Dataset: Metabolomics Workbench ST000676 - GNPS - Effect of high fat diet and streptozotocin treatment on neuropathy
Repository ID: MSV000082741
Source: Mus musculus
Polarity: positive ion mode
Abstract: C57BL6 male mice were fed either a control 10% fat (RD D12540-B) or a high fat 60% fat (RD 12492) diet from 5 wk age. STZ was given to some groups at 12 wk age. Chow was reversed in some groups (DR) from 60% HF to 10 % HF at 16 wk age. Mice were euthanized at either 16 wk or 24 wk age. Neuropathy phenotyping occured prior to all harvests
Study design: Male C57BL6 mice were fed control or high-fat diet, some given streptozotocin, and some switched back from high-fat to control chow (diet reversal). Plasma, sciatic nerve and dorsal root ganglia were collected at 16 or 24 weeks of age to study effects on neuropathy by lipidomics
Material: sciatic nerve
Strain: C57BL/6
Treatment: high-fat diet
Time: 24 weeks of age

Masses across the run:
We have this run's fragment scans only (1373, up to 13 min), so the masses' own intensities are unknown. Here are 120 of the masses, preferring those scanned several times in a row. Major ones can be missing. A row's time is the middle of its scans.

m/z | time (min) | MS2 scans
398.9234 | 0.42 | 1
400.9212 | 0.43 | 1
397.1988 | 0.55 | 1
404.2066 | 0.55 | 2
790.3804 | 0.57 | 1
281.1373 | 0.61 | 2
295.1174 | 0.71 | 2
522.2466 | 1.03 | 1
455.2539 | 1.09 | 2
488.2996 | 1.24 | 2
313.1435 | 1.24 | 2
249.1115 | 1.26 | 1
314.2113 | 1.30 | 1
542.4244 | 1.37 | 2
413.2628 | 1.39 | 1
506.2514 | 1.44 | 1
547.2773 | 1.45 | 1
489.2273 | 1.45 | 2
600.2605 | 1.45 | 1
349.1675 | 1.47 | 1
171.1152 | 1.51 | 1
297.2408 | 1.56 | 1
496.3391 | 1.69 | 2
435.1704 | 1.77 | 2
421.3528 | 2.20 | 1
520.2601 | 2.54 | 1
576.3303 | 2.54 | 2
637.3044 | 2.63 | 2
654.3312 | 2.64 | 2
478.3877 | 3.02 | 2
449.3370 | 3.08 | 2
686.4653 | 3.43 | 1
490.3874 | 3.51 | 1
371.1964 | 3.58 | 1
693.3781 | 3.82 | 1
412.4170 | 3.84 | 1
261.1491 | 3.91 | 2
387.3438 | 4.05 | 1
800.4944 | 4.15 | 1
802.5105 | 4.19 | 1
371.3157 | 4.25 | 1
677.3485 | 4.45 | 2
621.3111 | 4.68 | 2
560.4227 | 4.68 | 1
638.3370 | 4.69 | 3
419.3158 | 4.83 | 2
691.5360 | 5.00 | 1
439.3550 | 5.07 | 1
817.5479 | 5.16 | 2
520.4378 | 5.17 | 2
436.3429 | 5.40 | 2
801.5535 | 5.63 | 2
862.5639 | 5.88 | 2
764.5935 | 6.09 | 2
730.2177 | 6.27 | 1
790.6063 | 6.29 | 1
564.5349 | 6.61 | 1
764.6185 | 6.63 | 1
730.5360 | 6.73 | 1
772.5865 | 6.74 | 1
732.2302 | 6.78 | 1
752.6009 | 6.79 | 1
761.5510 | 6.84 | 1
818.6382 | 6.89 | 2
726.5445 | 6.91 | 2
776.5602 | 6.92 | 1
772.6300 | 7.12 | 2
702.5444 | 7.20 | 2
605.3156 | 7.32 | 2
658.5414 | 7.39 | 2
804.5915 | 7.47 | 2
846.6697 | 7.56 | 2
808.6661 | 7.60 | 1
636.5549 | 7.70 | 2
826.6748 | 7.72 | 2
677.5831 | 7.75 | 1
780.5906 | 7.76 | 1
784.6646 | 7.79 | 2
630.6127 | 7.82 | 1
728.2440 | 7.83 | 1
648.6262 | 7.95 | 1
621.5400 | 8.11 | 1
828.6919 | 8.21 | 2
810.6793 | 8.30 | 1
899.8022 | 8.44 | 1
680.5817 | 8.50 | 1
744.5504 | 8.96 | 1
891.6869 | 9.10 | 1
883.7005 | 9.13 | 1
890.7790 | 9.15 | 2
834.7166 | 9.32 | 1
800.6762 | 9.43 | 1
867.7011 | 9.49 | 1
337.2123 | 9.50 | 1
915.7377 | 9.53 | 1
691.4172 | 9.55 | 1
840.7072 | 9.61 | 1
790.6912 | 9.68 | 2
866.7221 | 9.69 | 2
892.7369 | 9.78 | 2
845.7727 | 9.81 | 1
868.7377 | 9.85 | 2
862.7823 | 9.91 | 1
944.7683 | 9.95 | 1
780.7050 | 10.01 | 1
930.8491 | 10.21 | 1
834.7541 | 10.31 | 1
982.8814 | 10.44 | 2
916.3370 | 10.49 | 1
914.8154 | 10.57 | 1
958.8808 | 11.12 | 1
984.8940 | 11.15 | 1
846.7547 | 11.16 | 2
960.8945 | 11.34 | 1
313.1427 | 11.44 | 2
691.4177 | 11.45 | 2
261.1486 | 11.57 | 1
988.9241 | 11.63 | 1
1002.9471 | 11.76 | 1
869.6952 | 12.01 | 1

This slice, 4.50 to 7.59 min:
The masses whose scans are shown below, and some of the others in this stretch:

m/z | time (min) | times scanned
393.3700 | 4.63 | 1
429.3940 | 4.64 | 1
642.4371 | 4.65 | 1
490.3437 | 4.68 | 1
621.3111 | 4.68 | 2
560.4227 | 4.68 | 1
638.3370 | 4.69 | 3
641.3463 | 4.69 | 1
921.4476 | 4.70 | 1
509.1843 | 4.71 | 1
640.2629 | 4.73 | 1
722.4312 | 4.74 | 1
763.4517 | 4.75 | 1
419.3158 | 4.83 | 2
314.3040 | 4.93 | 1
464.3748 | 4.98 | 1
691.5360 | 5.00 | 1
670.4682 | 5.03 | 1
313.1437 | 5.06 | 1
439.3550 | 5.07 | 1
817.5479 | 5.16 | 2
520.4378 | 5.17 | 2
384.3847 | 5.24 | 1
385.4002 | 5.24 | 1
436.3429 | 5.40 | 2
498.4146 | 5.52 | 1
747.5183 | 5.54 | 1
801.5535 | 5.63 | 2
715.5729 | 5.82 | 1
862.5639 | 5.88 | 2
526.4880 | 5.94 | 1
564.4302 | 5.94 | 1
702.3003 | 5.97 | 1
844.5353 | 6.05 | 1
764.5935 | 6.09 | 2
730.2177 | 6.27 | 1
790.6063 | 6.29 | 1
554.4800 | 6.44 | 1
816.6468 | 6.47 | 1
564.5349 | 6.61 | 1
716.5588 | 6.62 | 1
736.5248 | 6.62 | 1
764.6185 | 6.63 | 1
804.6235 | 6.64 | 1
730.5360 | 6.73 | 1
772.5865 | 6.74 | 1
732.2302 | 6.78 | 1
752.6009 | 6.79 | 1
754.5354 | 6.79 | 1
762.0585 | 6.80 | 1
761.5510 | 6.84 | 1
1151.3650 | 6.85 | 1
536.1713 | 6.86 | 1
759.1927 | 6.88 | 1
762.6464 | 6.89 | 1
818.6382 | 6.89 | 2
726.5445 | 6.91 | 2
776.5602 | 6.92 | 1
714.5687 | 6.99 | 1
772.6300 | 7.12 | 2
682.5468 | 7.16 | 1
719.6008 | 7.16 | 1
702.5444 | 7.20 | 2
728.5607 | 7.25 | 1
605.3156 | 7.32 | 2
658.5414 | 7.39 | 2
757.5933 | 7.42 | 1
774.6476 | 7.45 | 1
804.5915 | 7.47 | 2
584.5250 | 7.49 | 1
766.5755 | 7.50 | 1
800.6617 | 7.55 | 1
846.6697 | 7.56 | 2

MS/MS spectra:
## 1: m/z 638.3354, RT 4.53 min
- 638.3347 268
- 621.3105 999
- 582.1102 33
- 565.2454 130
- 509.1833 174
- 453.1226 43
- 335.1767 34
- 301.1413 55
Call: Tentative composition C33H54NO7P2+.
Ranked candidates for C33H50O7P2 [M+NH4]+:
CC(C)(C)c1ccc(OP2OCC3(CO2)COP(=O)(Oc2ccc(C(C)(C)C)cc2C(C)(C)C)OC3)c(C(C)(C)C)c1: 0.39
not listed: 0.61
Peak formulas, by exact mass:
453.1226 = C21H27O7P2+ (loss of C12H27N)
509.1833 = C25H35O7P2+ (loss of C8H19N)
565.2454 = C29H43O7P2+ (loss of C4H11N)
621.3105 = C33H51O7P2+ (loss of NH3)
638.3347 = precursor

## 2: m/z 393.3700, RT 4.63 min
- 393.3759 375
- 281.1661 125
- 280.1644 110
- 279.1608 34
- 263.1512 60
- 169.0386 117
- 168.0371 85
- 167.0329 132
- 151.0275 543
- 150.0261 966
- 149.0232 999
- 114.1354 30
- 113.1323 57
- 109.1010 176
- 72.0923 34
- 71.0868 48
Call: Low-mass fragments fit 113.1323 C8H17+, 109.1010 C8H13+.

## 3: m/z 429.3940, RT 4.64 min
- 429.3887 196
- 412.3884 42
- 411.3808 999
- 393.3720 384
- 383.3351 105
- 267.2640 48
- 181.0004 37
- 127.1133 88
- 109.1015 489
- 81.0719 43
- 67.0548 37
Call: C26H53O4+; most likely C26H52O4 as [M+H]+. No structure assigned. Likely class: Fatty Acyls.
Peak formulas, by exact mass:
109.1015 = C8H13+
393.3720 = C26H49O2+ (loss of 2 H2O)
411.3808 = C26H51O3+ (loss of H2O)
429.3887 = precursor

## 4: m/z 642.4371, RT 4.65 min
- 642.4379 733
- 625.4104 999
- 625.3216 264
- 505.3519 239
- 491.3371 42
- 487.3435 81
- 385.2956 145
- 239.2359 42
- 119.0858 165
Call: Tentative formulas, best first: C38H60NO7+, score 0.60. Top candidate: [M+NH4]+ of C38H56O7. If C38H60NO7+: assigned product ions: 625.4104 C38H57O7+, 505.3519 C30H49O6+, 491.3371 C29H47O6+, 487.3435 C30H47O5+, 385.2956 C22H41O5+, 239.2359 C16H31O+, 119.0858 C9H11+. Neutral losses: NH3 to 625.4104.

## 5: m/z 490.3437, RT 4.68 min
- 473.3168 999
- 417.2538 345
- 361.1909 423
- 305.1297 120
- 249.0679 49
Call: Tentative composition C29H49NO3P+. Likely class: Benzene and substituted derivatives.
Peak formulas, by exact mass:
305.1297 = C17H22O3P+ (loss of C12H27N)
361.1909 = C21H30O3P+ (loss of C8H19N)
417.2538 = C25H38O3P+ (loss of C4H11N)
473.3168 = C29H46O3P+ (loss of NH3)

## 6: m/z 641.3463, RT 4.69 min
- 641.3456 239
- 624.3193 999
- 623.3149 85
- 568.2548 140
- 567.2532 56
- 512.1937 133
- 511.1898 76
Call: Tentative formulas, best first: C41H45N4O3+, score 0.19. Neutral losses: NH3 to 624.3193.

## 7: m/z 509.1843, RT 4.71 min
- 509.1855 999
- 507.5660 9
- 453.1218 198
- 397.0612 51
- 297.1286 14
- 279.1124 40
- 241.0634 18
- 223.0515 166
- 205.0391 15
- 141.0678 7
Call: Reads as metal adduct ion.

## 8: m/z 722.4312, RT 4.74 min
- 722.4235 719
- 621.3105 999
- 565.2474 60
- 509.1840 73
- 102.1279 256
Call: Tentative formulas, best first: C35H64NO14+, score 0.22. Low-mass fragments fit 102.1279 C6H16N+.

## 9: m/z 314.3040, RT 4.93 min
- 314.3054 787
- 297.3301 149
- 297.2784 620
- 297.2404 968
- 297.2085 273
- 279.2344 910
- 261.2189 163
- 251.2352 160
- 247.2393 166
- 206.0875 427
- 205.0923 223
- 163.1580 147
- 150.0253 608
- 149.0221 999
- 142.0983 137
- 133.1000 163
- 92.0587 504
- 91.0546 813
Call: Ion formula C19H40NO2+; adduct and structure open.

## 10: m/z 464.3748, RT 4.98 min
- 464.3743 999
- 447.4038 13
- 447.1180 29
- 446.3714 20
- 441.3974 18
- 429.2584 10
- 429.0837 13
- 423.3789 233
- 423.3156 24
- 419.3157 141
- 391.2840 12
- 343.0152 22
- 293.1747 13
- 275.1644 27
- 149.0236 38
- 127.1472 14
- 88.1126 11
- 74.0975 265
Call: Tentative composition C28H50NO4+.

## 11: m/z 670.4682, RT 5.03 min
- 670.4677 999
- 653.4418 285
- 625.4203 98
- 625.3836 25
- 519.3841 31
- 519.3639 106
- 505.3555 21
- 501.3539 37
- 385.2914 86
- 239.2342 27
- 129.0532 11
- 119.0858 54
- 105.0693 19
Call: Tentative composition C40H64NO7+.
Peak formulas, by exact mass:
105.0693 = C8H9+
119.0858 = C9H11+
385.2914 = C22H41O5+
501.3539 = C31H49O5+ (loss of C9H15NO2)
519.3639 = C31H51O6+ (loss of C9H13NO)
519.3841 = C35H51O3+ (loss of C5H13NO4)
653.4418 = C40H61O7+ (loss of NH3)
670.4677 = precursor

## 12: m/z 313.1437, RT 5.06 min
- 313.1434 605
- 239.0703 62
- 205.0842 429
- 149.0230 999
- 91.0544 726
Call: Likely Benzyl butyl phthalate, CCCCOC(=O)c1ccccc1C(=O)OCc1ccccc1 or a close isomer (C19H20O4, [M+H]+). Likely class: Benzene and substituted derivatives.
Peak formulas, by exact mass:
91.0544 = C7H7+
149.0230 = C8H5O3+ (loss of C11H16O)
205.0842 = C12H13O3+ (loss of C7H8O)
239.0703 = C15H11O3+ (loss of C4H10O)
313.1434 = precursor

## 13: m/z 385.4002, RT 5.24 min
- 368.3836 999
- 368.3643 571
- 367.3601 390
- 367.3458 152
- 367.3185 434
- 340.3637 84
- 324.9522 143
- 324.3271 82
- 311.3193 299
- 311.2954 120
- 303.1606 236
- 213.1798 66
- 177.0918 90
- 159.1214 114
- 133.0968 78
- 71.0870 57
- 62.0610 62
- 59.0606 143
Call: Low-mass fragments fit 62.0610 C2H8NO+, 59.0606 C2H7N2+.

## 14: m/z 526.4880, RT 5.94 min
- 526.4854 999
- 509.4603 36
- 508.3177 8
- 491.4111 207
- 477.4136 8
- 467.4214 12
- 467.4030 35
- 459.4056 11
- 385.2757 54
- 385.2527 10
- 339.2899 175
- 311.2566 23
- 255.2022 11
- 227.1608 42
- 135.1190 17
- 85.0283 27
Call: Neutral losses: NH3 to 509.4603. Low-mass fragments fit 85.0283 C4H5O2+.

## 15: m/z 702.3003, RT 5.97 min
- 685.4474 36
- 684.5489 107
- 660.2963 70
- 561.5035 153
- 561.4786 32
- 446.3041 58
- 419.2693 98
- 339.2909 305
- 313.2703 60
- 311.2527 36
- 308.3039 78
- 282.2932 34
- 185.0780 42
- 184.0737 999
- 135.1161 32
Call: Unknown.

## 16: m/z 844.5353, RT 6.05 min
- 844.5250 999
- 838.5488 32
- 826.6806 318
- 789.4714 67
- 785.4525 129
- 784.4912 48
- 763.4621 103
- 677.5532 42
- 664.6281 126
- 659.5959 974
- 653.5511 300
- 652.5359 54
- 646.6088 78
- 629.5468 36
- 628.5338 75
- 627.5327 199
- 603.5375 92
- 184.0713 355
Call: Tentative composition C42H80NNaO12P+. This ion alone may not settle the call.
Peak formulas, by exact mass:
659.5959 = C41H80NaO4+ (loss of CNO8P)
677.5532 = C38H77O9+ (loss of C4H3NNaO3P)
785.4525 = C39H71NaO12P+ (loss of C3H9N)
844.5250 = precursor

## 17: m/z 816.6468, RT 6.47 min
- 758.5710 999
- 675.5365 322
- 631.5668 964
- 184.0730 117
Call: Tentative composition C46H91NO8P+. This scan alone may not settle the call.
Peak formulas, by exact mass:
184.0730 = C5H15NO4P+
631.5668 = C41H75O4+
758.5710 = C42H81NO8P+ (loss of C4H10)

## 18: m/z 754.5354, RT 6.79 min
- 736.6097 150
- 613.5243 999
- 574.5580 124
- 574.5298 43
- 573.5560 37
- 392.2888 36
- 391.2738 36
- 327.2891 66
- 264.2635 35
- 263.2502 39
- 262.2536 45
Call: Ion formula C42H77NO8P+; adduct and structure open.

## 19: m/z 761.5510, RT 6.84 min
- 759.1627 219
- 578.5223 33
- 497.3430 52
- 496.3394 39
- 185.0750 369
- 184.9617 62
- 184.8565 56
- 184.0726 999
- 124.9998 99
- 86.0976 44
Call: Tentative composition C41H79NO9P+.

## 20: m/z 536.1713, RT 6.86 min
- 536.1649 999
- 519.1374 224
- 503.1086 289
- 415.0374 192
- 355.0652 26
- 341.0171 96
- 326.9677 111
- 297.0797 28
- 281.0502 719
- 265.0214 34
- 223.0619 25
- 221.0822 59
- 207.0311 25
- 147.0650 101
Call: Reads as siloxane background ion.

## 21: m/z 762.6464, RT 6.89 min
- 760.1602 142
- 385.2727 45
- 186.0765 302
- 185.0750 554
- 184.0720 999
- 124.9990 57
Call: Tentative composition C42H89N3O6P+. This ion alone may not settle the call.
Peak formulas, by exact mass:
124.9990 = C2H6O4P+

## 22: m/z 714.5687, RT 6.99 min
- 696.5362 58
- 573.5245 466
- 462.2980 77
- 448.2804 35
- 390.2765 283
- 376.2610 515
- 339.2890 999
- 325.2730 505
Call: Tentative formulas, best first: C44H76NO6+, score 0.34.

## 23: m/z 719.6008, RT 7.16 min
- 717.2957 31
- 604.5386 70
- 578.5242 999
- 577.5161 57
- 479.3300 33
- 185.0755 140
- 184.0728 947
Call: [M+H]+ of SM 35:0;O2, C40H83N2O6P.
Peak formulas, by exact mass:
184.0728 = C5H15NO4P+
578.5242 = C33H73NO4P+ (loss of C7H11NO2)
604.5386 = C35H75NO4P+ (loss of C5H9NO2)

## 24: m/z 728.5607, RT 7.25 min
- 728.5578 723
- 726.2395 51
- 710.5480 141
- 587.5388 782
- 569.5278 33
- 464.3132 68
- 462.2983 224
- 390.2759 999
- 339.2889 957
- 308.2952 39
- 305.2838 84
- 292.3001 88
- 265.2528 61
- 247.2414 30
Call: [M+H]+ of PE O-36:3, C41H78NO7P.
Peak formulas, by exact mass:
265.2528 = C18H33O+
292.3001 = C20H38N+
305.2838 = C21H37O+
339.2889 = C21H39O3+
462.2983 = C23H45NO6P+
464.3132 = C23H47NO6P+
587.5388 = C39H71O3+ (loss of C2H8NO4P)
710.5480 = C41H77NO6P+ (loss of H2O)
728.5578 = precursor

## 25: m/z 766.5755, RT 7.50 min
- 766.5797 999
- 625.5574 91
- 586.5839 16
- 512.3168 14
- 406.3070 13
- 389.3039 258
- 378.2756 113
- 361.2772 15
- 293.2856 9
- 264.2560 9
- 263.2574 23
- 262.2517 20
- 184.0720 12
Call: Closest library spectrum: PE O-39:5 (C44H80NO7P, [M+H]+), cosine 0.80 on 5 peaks; too weak to name it. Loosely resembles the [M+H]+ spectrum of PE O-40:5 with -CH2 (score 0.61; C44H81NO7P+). Neutral losses: C2H8NO4P to 625.5574.

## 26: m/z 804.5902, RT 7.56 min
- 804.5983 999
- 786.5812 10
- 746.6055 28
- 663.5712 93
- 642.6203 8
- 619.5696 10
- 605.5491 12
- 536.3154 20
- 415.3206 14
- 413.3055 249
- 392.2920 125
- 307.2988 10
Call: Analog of PE O-40:7; mass difference +28.0313, +C2H4. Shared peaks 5, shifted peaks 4. So [M+H]+ of C47H82NO7P. The scaffold is a hypothesis.
Peak formulas, by exact mass:
307.2988 = C21H39O+
413.3055 = C27H41O3+
536.3154 = C29H47NO6P+
663.5712 = C45H75O3+ (loss of C2H8NO4P)

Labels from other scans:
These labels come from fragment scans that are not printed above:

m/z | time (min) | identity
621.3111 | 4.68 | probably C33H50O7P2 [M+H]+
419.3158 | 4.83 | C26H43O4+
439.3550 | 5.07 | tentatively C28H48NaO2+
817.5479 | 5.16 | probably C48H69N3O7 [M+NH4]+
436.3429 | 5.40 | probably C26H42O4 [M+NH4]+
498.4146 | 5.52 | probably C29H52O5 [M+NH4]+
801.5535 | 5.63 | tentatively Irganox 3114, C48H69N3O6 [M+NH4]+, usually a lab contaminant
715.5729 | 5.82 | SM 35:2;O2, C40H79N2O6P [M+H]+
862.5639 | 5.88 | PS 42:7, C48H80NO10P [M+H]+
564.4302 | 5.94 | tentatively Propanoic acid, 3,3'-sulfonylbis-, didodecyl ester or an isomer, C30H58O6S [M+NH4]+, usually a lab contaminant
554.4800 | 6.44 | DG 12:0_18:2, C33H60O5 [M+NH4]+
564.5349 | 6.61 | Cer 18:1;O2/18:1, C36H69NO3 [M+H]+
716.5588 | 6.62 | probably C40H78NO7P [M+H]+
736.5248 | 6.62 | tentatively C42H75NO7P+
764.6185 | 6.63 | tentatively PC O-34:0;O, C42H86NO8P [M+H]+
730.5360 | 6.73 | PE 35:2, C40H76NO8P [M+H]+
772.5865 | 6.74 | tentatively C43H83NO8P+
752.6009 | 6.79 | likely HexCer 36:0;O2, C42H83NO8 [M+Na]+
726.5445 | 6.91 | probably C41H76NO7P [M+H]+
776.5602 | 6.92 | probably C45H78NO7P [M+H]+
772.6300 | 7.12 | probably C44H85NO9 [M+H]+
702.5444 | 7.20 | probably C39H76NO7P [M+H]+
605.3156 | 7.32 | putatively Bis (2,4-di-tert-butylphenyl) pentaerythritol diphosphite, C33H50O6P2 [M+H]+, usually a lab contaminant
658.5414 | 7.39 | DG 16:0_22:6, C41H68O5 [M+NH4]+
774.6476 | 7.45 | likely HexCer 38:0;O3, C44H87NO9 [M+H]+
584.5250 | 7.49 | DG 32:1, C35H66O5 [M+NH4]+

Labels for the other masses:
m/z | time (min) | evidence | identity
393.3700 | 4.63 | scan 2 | no label
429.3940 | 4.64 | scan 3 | probably C26H52O4 [M+H]+
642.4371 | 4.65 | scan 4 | no label
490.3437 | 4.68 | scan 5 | tentatively C29H49NO3P+
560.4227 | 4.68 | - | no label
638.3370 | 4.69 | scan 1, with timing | probably [M+NH4]+ of the molecule that gives 621.3111 (C33H50O7P2)
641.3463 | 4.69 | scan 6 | no label
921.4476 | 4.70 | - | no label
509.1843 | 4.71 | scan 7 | probably a metal adduct ion
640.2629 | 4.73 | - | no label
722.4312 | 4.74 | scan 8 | no label
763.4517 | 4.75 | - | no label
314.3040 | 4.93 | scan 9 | probably C19H40NO2+
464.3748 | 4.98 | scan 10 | tentatively C28H50NO4+
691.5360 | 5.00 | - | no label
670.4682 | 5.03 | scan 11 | tentatively C40H64NO7+
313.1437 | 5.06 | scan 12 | likely Benzyl butyl phthalate or an isomer, C19H20O4 [M+H]+, usually a lab contaminant
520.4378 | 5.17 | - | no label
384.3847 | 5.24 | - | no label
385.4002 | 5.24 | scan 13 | no label
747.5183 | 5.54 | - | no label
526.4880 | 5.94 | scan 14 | no label
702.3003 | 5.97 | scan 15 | no label
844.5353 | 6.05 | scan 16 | tentatively C42H80NNaO12P+
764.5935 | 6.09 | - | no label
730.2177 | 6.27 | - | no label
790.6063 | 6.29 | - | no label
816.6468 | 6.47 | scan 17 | tentatively C46H91NO8P+
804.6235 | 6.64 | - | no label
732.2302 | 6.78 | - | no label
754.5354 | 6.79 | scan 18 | probably C42H77NO8P+
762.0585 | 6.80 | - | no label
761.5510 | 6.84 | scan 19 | perhaps an isotope peak of C41H79NO9P+
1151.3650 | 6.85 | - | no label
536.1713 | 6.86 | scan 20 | probably a siloxane background ion
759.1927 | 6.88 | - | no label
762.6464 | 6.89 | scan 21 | tentatively C42H89N3O6P+
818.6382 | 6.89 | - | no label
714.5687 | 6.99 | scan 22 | no label
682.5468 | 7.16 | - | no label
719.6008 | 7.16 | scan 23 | SM 35:0;O2, C40H83N2O6P [M+H]+
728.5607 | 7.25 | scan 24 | PE O-36:3, C41H78NO7P [M+H]+
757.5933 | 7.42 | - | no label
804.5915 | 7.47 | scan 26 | probably C47H82NO7P [M+H]+
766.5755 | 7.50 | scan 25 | no label
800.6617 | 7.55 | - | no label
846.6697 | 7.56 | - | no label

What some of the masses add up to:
- At 4.68 min, 2 masses probably come from one molecule, C33H50O7P2: 621.3111 [M+H]+ and 638.3370 [M+NH4]+.